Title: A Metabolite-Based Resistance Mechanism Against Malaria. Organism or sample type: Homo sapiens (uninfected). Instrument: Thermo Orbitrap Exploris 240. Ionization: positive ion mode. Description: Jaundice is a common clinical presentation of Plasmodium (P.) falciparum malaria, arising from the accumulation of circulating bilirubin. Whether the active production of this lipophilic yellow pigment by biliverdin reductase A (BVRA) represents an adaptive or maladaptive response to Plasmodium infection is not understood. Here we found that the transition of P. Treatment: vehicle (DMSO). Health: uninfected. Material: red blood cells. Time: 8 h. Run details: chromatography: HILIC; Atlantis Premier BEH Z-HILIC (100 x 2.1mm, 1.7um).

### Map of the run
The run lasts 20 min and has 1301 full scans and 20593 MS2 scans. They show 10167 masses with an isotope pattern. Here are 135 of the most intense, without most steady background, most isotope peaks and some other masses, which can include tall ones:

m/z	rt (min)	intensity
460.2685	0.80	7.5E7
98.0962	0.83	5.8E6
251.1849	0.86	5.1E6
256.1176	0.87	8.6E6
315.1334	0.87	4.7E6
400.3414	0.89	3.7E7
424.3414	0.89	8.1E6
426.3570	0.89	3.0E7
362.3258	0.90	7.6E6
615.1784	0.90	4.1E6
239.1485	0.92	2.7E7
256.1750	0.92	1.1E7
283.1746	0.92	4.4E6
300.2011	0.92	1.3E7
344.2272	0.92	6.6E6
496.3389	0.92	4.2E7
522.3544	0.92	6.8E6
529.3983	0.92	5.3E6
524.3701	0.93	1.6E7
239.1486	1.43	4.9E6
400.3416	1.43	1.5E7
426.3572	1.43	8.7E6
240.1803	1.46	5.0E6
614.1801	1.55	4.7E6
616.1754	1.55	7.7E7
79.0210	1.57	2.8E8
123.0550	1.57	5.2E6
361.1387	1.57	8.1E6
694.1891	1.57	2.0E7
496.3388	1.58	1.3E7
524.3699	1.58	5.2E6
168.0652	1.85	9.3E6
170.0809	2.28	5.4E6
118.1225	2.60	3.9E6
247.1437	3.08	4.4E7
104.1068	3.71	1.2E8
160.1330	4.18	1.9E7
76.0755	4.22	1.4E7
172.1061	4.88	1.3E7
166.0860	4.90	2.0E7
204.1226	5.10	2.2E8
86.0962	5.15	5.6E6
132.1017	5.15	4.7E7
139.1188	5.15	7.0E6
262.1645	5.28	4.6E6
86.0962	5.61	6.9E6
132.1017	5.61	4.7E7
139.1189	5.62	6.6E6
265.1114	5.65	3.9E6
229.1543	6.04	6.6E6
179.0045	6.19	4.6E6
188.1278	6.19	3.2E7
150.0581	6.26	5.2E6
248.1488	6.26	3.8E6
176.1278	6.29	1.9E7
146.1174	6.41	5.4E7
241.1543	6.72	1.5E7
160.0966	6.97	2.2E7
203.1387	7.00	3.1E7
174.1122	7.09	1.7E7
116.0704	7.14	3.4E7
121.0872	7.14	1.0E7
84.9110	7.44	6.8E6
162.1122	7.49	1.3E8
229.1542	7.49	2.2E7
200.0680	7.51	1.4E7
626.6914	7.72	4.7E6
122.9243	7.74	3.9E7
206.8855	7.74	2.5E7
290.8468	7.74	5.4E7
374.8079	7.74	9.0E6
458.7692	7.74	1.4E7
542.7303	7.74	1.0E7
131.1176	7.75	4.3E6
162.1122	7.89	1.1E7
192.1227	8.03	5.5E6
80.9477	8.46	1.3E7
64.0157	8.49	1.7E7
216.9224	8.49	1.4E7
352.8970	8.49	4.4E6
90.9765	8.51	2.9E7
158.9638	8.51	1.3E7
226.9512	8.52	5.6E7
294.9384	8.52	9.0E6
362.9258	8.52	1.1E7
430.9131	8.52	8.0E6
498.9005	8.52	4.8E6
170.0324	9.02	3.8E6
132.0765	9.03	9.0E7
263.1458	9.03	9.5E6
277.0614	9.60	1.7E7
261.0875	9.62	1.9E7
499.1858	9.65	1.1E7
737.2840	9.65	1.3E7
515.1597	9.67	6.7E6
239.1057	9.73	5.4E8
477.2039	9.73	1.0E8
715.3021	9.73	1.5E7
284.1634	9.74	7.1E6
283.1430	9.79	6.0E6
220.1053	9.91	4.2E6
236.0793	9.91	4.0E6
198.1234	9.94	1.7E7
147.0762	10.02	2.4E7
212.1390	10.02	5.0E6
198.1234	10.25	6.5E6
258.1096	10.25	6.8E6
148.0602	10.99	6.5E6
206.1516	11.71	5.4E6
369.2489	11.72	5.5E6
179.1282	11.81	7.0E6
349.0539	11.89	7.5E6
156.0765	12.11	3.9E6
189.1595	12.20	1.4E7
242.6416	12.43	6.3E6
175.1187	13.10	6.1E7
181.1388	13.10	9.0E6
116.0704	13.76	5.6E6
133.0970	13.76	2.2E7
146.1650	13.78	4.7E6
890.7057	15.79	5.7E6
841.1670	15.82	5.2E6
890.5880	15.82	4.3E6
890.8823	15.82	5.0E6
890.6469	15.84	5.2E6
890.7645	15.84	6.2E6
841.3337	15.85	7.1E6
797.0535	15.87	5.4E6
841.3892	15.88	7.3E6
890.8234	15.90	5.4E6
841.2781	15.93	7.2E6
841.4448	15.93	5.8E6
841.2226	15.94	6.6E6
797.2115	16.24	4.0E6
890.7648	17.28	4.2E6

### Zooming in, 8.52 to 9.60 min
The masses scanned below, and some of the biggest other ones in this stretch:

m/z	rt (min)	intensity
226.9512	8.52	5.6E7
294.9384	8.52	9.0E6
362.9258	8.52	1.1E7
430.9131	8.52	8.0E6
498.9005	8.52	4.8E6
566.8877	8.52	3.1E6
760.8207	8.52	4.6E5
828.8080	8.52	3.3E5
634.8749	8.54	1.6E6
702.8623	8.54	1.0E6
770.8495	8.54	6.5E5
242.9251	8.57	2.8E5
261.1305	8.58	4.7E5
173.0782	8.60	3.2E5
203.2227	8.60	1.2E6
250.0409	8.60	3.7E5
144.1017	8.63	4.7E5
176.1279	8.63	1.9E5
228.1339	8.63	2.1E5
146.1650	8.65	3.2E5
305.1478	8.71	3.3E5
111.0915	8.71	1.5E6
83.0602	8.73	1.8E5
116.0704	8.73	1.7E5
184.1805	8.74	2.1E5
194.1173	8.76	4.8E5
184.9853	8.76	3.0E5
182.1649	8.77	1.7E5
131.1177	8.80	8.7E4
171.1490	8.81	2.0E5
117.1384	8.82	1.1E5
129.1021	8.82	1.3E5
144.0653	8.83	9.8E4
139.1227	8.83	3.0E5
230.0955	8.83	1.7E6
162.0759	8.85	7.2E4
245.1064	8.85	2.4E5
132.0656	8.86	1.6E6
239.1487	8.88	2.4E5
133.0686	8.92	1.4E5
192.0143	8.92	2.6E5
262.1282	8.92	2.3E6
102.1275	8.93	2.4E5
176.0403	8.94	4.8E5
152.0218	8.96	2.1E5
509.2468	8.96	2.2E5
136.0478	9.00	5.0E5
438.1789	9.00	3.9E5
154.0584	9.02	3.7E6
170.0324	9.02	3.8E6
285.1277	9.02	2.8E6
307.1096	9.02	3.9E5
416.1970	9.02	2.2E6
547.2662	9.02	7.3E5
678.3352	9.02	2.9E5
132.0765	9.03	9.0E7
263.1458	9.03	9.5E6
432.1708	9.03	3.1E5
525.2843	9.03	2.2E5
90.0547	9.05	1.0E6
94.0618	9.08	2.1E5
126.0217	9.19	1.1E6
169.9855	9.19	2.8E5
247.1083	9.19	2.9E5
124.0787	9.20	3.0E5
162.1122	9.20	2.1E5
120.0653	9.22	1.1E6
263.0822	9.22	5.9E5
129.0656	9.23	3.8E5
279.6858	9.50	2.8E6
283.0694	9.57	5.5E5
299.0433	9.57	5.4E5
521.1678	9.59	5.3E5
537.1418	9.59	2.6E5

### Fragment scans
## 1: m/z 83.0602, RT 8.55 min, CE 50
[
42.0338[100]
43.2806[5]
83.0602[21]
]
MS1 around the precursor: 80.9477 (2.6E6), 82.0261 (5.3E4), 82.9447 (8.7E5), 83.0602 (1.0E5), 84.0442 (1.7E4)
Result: Ion formula C4H7N2+; adduct and structure open. This scan alone may not settle the call. The spectrum may be mixed.
Peak assignments: 83.0602: C4H7N2+ precursor; 42.0338: C2H4N+

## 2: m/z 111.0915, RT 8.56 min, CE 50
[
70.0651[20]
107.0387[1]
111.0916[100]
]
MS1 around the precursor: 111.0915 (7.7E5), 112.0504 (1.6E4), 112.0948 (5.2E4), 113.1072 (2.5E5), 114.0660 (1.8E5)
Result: Ion formula C6H11N2+; adduct and structure open. This scan alone may not settle the call.
Peak assignments: 111.0916: C6H11N2+ precursor; 70.0651: C4H8N+

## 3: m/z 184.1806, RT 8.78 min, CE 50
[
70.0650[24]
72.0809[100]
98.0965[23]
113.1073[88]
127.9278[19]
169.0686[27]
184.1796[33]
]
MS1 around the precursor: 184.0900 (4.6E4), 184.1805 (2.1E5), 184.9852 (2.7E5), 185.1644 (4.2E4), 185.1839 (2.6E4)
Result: Ion formula C10H22N3+; adduct and structure open.
Peak assignments: 184.1796: C10H22N3+ precursor; 113.1073: C6H13N2+; 98.0965: C6H12N+; 72.0809: C4H10N+; 70.0650: C4H8N+

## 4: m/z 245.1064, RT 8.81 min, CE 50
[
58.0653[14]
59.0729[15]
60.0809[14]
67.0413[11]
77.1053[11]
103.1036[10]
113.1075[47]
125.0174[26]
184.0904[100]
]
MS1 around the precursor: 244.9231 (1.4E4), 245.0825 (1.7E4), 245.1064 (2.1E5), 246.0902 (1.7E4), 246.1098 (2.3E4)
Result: Ion formula C9H17N4O2S+; adduct and structure open.
Peak assignments: 184.0904: C8H14N3S+; 125.0174: C5H5N2S+; 113.1075: C6H13N2+; 60.0809: C3H10N+; 58.0653: C3H8N+

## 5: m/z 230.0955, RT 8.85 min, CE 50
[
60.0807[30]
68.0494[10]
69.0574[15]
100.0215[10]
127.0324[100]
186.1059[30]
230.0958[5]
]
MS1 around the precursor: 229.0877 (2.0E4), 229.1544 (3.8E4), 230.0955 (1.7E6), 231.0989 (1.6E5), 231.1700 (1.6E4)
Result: [M+H]+, C9H15N3O2S, S=c1[nH]cc(CC(C(=O)[O-])[N+](C)(C)C)[nH]1, Ergothioneine [level 2] Stereochemistry is not determined. Belongs to Organic acids and derivatives > Carboxylic acids and derivatives.
Peak assignments: 230.0958: C9H16N3O2S+ precursor; 186.1059: C8H16N3S+; 127.0324: C5H7N2S+; 100.0215: C4H6NS+; 68.0494: C4H6N+; 60.0807: C3H10N+ protonated trimethylamine

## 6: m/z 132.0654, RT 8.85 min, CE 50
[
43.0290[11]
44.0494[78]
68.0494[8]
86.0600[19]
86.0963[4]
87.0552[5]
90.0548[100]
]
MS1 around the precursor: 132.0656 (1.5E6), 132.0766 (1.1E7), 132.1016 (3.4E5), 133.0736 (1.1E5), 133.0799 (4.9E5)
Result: Tentatively N-acetylalanine, CC(=O)NC(C)C(=O)O (C5H9NO3, [M+H]+). The spectrum may be mixed.
Possible structures for C5H9NO3 [M+H]+ (probability): N-acetylalanine, CC(=O)NC(C)C(=O)O: 0.69; none of these: 0.31
Peak assignments: 90.0548: C3H8NO2+; 86.0600: C4H8NO+; 68.0494: C4H6N+; 44.0494: C2H6N+

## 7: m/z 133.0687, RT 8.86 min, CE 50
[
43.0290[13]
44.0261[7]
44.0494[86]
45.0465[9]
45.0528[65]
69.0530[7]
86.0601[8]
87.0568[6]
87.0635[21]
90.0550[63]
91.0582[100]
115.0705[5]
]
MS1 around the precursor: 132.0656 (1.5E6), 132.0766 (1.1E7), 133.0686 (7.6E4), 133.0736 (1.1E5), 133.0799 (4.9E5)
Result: Ion formula C5H10NO3+; adduct and structure open. What was isolated is the M+1 isotope of that ion. The spectrum may be mixed.

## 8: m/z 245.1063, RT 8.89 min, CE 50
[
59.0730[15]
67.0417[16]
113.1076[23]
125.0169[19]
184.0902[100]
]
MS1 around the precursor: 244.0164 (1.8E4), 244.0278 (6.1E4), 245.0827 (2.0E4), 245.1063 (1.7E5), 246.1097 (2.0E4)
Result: Ion formula C9H17N4O2S+; adduct and structure open. This scan alone may not settle the call.
Peak assignments: 184.0902: C8H14N3S+; 125.0169: C5H5N2S+; 113.1076: C6H13N2+

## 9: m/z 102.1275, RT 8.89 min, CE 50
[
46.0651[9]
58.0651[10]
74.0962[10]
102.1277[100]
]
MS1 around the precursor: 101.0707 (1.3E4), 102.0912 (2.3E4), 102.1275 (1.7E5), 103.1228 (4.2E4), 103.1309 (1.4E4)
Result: [M+H]+ of C6H15N, probably Triethylamine, CCN(CC)CC. Class: Organonitrogen compounds.
Possible structures for C6H15N [M+H]+ (probability): Triethylamine, CCN(CC)CC: 0.71; none of these: 0.29
Peak assignments: 102.1277: C6H16N+ precursor; 74.0962: C4H12N+; 58.0651: C3H8N+; 46.0651: C2H8N+

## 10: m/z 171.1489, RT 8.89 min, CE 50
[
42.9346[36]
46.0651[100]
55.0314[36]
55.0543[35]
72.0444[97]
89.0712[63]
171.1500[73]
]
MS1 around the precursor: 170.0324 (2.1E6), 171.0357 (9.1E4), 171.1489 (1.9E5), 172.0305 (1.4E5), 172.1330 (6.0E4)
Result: [M+H]+ of C9H18N2O, probably 3-Cyclohexyl-1,1-dimethylurea, CN(C)C(=O)NC1CCCCC1. Class: Organic carbonic acids and derivatives.
Possible structures for C9H18N2O [M+H]+ (probability): 3-Cyclohexyl-1,1-dimethylurea, CN(C)C(=O)NC1CCCCC1: 0.89; none of these: 0.11
Peak assignments: 171.1500: C9H19N2O+ precursor; 89.0712: C3H9N2O+; 72.0444: C3H6NO+; 55.0543: C4H7+; 46.0651: C2H8N+

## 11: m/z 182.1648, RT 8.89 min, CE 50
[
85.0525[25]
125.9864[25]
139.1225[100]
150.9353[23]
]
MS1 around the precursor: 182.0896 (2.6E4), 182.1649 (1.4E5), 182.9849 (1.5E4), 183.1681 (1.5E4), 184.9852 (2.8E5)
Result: C10H20N3+; most likely C10H19N3 as [M+H]+. No structure assigned.
Peak assignments: 139.1225: C8H15N2+

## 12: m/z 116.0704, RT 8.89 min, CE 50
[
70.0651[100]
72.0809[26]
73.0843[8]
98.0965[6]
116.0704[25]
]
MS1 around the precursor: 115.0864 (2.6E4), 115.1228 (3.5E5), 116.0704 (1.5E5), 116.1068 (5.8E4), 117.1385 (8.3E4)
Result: Ion formula C5H10NO2+; adduct and structure open. Class: Carboxylic acids and derivatives. May be an in-source fragment.
Peak assignments: 116.0704: C5H10NO2+ precursor; 72.0809: C4H10N+; 70.0651: C4H8N+

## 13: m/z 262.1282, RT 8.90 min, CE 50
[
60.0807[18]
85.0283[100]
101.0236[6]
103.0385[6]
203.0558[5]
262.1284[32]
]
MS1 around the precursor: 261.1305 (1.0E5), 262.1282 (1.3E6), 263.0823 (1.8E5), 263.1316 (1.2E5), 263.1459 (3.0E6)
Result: CAR 4:1;O2, C11H19NO6, [M+H]+ (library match). The places of the oxygens and of any double bond are not determined.
Peak assignments: 262.1284: C11H20NO6+ precursor; 203.0558: C8H11O6+; 103.0385: C4H7O3+; 101.0236: C4H5O3+; 85.0283: C4H5O2+; 60.0807: C3H10N+

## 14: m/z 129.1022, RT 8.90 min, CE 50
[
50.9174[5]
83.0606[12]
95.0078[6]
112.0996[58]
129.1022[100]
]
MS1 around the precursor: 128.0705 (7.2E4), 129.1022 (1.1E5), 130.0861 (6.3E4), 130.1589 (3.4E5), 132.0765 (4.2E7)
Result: C6H13N2O+; most likely C6H12N2O as [M+H]+. No structure assigned.
Possible structures for C6H12N2O [M+H]+ (probability): N-(3,4,5,6-tetrahydro-2H-azepin-7-yl)hydroxylamine, ONC1=NCCCCC1: 0.37; none of these: 0.63
Peak assignments: 129.1022: C6H13N2O+ precursor; 83.0606: C4H7N2+

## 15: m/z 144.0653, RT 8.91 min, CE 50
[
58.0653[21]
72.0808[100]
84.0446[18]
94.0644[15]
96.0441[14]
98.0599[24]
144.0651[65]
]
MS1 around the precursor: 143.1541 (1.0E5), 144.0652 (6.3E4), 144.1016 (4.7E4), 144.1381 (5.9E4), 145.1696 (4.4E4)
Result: Low-mass fragments fit 98.0599 C5H8NO+, 96.0441 C5H6NO+, 84.0446 C4H6NO+, 72.0808 C4H10N+, 58.0653 C3H8N+. Possible markers: 84.0446 (glutamate or glutamine fragment). The spectrum may be mixed.

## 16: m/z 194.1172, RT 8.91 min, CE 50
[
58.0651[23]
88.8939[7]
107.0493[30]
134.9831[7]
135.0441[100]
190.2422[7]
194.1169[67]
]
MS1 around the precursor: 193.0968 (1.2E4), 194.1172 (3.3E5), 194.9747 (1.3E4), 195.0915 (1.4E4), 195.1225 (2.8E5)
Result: Losses from the precursor: C3H9N to 135.0441. Low-mass fragments fit 107.0493 C7H7O+, 58.0651 C3H8N+.

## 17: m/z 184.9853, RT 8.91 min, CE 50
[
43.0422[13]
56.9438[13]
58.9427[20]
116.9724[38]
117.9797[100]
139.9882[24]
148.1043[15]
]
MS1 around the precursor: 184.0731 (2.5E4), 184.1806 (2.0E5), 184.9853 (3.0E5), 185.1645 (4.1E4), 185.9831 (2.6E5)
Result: Reads as inorganic or metal-containing ion.

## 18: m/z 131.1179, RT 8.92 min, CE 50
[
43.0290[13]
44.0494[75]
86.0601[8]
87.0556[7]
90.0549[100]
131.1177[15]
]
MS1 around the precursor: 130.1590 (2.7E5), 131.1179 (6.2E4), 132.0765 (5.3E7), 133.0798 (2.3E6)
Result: Ion formula C6H15N2O+; adduct and structure open.

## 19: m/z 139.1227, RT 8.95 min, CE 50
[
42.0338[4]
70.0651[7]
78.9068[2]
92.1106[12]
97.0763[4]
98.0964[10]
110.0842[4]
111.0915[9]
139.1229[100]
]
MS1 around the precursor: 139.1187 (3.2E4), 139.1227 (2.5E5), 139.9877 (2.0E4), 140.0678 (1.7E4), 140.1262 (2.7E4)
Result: Ion formula C8H15N2+; adduct and structure open.
Peak assignments: 139.1229: C8H15N2+ precursor; 111.0915: C6H11N2+; 98.0964: C6H12N+; 97.0763: C5H9N2+; 70.0651: C4H8N+; 42.0338: C2H4N+

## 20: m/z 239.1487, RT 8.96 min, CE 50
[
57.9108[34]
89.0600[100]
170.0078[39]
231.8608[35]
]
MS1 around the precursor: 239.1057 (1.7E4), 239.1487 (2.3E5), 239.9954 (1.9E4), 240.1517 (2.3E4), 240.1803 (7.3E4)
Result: Ion formula C10H23O6+; adduct and structure open. Some main peaks are unassigned, so the spectrum may be mixed.

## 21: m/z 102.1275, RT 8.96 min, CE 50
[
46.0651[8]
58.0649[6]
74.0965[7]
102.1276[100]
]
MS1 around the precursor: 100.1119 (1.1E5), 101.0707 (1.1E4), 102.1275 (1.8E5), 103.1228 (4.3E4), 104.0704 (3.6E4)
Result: [M+H]+ of C6H15N, probably Triethylamine, CCN(CC)CC. Class: Organonitrogen compounds.
Possible structures for C6H15N [M+H]+ (probability): Triethylamine, CCN(CC)CC: 0.71; none of these: 0.29
Peak assignments: 102.1276: C6H16N+ precursor; 74.0965: C4H12N+; 58.0649: C3H8N+; 46.0651: C2H8N+

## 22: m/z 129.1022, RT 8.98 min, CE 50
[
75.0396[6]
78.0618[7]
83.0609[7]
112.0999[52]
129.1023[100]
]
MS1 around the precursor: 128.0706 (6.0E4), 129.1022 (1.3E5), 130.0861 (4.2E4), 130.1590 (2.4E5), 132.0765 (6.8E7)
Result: Best ion formula, uncertain: C6H13N2O+.
Peak assignments: 129.1023: C6H13N2O+ precursor; 83.0609: C4H7N2+

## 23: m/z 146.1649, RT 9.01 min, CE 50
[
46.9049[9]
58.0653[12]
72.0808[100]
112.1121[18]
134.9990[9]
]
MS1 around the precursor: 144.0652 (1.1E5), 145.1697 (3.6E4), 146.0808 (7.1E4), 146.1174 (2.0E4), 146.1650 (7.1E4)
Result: Likely spermidine, NCCCCNCCCN or a close isomer (C7H19N3, [M+H]+). Class: Organonitrogen compounds. The spectrum may be mixed.
Possible structures for C7H19N3 [M+H]+ (probability): spermidine, NCCCCNCCCN: 0.48; none of these: 0.52
Peak assignments: 72.0808: C4H10N+; 58.0653: C3H8N+

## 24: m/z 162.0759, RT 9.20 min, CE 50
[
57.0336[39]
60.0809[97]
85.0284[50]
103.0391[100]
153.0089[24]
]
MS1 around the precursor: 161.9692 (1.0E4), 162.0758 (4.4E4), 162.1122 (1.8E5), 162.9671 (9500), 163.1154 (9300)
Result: Ion formula C6H12NO4+; adduct and structure open.
Peak assignments: 103.0391: C4H7O3+; 85.0284: C4H5O2+; 60.0809: C3H10N+; 57.0336: C3H5O+

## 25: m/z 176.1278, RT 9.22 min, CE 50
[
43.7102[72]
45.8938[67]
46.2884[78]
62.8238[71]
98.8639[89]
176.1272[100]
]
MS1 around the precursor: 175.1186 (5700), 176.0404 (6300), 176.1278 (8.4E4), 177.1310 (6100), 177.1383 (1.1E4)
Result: Best ion formula, uncertain: C8H18NO3+. This scan alone may not settle the call. Some main peaks are unassigned, so the spectrum may be mixed.

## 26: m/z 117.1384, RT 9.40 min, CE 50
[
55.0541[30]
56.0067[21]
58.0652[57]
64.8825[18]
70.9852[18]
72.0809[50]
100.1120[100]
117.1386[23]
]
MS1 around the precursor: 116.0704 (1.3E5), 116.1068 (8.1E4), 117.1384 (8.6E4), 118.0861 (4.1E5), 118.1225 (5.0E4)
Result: C6H17N2+; most likely C6H16N2 as [M+H]+. No structure assigned. Class: Organonitrogen compounds.
Peak assignments: 117.1386: C6H17N2+ precursor; 100.1120: C6H14N+; 72.0809: C4H10N+; 58.0652: C3H8N+; 55.0541: C4H7+

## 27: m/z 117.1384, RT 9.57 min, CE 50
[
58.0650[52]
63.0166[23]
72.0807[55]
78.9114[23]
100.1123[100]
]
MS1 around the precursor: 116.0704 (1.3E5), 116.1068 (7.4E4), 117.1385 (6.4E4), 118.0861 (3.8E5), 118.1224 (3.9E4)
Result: C6H17N2+; most likely C6H16N2 as [M+H]+. No structure assigned.
Possible structures for C6H16N2 [M+H]+ (probability): N'-propylpropane-1,3-diamine, CCCNCCCN: 0.29; N'-propan-2-ylpropane-1,3-diamine, CC(C)NCCCN: 0.08; N',N'-diethylethane-1,2-diamine, CCN(CC)CCN: 0.04; none of these: 0.59
Peak assignments: 100.1123: C6H14N+; 72.0807: C4H10N+; 58.0650: C3H8N+

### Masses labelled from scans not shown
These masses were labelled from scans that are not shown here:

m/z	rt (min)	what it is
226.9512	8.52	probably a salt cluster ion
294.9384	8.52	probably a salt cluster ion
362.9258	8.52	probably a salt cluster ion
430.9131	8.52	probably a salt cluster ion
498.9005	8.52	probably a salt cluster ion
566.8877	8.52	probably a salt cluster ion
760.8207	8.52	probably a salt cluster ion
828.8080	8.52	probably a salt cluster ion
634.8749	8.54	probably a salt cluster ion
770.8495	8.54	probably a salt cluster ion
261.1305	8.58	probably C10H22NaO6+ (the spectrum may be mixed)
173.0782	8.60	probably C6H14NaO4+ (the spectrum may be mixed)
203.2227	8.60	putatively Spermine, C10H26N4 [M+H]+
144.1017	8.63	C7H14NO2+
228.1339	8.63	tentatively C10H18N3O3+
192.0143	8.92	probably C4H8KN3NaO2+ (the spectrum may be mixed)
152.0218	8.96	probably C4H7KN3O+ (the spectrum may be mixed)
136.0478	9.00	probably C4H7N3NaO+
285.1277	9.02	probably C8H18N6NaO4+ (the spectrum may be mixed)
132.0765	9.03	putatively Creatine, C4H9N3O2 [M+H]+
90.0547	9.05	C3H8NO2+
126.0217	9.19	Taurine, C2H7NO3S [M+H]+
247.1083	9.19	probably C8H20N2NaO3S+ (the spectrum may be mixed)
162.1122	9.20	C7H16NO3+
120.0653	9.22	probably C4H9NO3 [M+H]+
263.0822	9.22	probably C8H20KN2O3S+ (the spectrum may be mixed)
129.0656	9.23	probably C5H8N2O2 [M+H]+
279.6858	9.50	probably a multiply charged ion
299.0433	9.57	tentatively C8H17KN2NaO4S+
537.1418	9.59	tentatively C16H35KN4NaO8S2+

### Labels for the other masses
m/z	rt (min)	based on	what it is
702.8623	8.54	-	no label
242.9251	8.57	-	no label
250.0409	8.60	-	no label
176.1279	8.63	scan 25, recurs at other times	tentatively C8H18NO3+ (the spectrum may be mixed) (perhaps background, or a peak's tail)
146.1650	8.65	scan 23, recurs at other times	likely spermidine or an isomer, C7H19N3 [M+H]+ (the spectrum may be mixed) (perhaps background, or a peak's tail)
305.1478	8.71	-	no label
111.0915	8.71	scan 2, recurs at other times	probably C6H11N2+ (perhaps background, or a peak's tail)
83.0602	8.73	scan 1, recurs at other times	probably C4H7N2+ (the spectrum may be mixed) (perhaps background, or a peak's tail)
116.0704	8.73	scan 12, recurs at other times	C5H10NO2+ (perhaps background, or a peak's tail)
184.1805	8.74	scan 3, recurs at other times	C10H22N3+ (perhaps background, or a peak's tail)
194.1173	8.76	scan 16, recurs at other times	no label (perhaps background, or a peak's tail)
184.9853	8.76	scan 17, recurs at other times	probably an inorganic or metal-containing ion (perhaps background, or a peak's tail)
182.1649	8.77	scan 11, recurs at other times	probably C10H19N3 [M+H]+ (perhaps background, or a peak's tail)
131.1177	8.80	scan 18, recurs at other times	probably C6H15N2O+ (perhaps background, or a peak's tail)
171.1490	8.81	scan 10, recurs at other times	likely 3-Cyclohexyl-1,1-dimethylurea, C9H18N2O [M+H]+ (perhaps background, or a peak's tail)
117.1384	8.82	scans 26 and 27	probably C6H16N2 [M+H]+
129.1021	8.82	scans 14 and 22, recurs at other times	probably C6H12N2O [M+H]+ (perhaps background, or a peak's tail)
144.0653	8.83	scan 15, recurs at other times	no label (perhaps background, or a peak's tail)
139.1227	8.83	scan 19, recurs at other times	C8H15N2+ (perhaps background, or a peak's tail)
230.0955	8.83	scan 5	putatively Ergothioneine, C9H15N3O2S [M+H]+
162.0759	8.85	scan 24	C6H12NO4+
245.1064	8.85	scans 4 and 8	C9H17N4O2S+
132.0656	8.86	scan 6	tentatively N-acetylalanine, C5H9NO3 [M+H]+ (the spectrum may be mixed)
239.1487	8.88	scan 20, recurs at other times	probably C10H23O6+ (the spectrum may be mixed) (perhaps background, or a peak's tail)
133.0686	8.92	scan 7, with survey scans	probably an isotope peak of 132.0656
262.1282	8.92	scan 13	putatively CAR 4:1;O2, C11H19NO6 [M+H]+
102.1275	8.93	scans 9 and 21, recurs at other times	likely Triethylamine, C6H15N [M+H]+, usually a lab contaminant (perhaps background, or a peak's tail)
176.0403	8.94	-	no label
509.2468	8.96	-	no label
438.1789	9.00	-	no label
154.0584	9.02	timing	probably [M+Na]+ of the molecule that gives 132.0765 (putatively Creatine)
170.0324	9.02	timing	probably [M+K]+ of the molecule that gives 132.0765 (putatively Creatine)
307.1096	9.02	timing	probably [M+2Na-H]+ of the molecule that gives 285.1277 (C8H18N6O4)
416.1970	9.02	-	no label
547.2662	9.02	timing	probably [2M+Na]+ of the molecule that gives 285.1277 (C8H18N6O4)
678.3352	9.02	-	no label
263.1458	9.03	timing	probably [2M+H]+ of the molecule that gives 132.0765 (putatively Creatine)
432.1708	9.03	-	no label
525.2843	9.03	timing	probably [2M+H]+ of the molecule that gives 285.1277 (C8H18N6O4)
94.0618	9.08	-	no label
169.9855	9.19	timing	probably [M+2Na-H]+ of the molecule that gives 126.0217 (Taurine)
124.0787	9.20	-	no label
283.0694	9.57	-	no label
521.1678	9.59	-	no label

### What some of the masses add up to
- At 9.02 min, 4 masses probably come from one molecule, C8H18N6O4: 285.1277 [M+Na]+, 307.1096 [M+2Na-H]+, 525.2843 [2M+H]+ and 547.2662 [2M+Na]+.
- At 9.03 min, 4 masses probably come from one molecule, putatively Creatine (C4H9N3O2): 132.0765 [M+H]+, 154.0584 [M+Na]+, 170.0324 [M+K]+ and 263.1458 [2M+H]+.
- At 9.19 min, 2 masses probably come from one molecule, Taurine (C2H7NO3S): 126.0217 [M+H]+ and 169.9855 [M+2Na-H]+.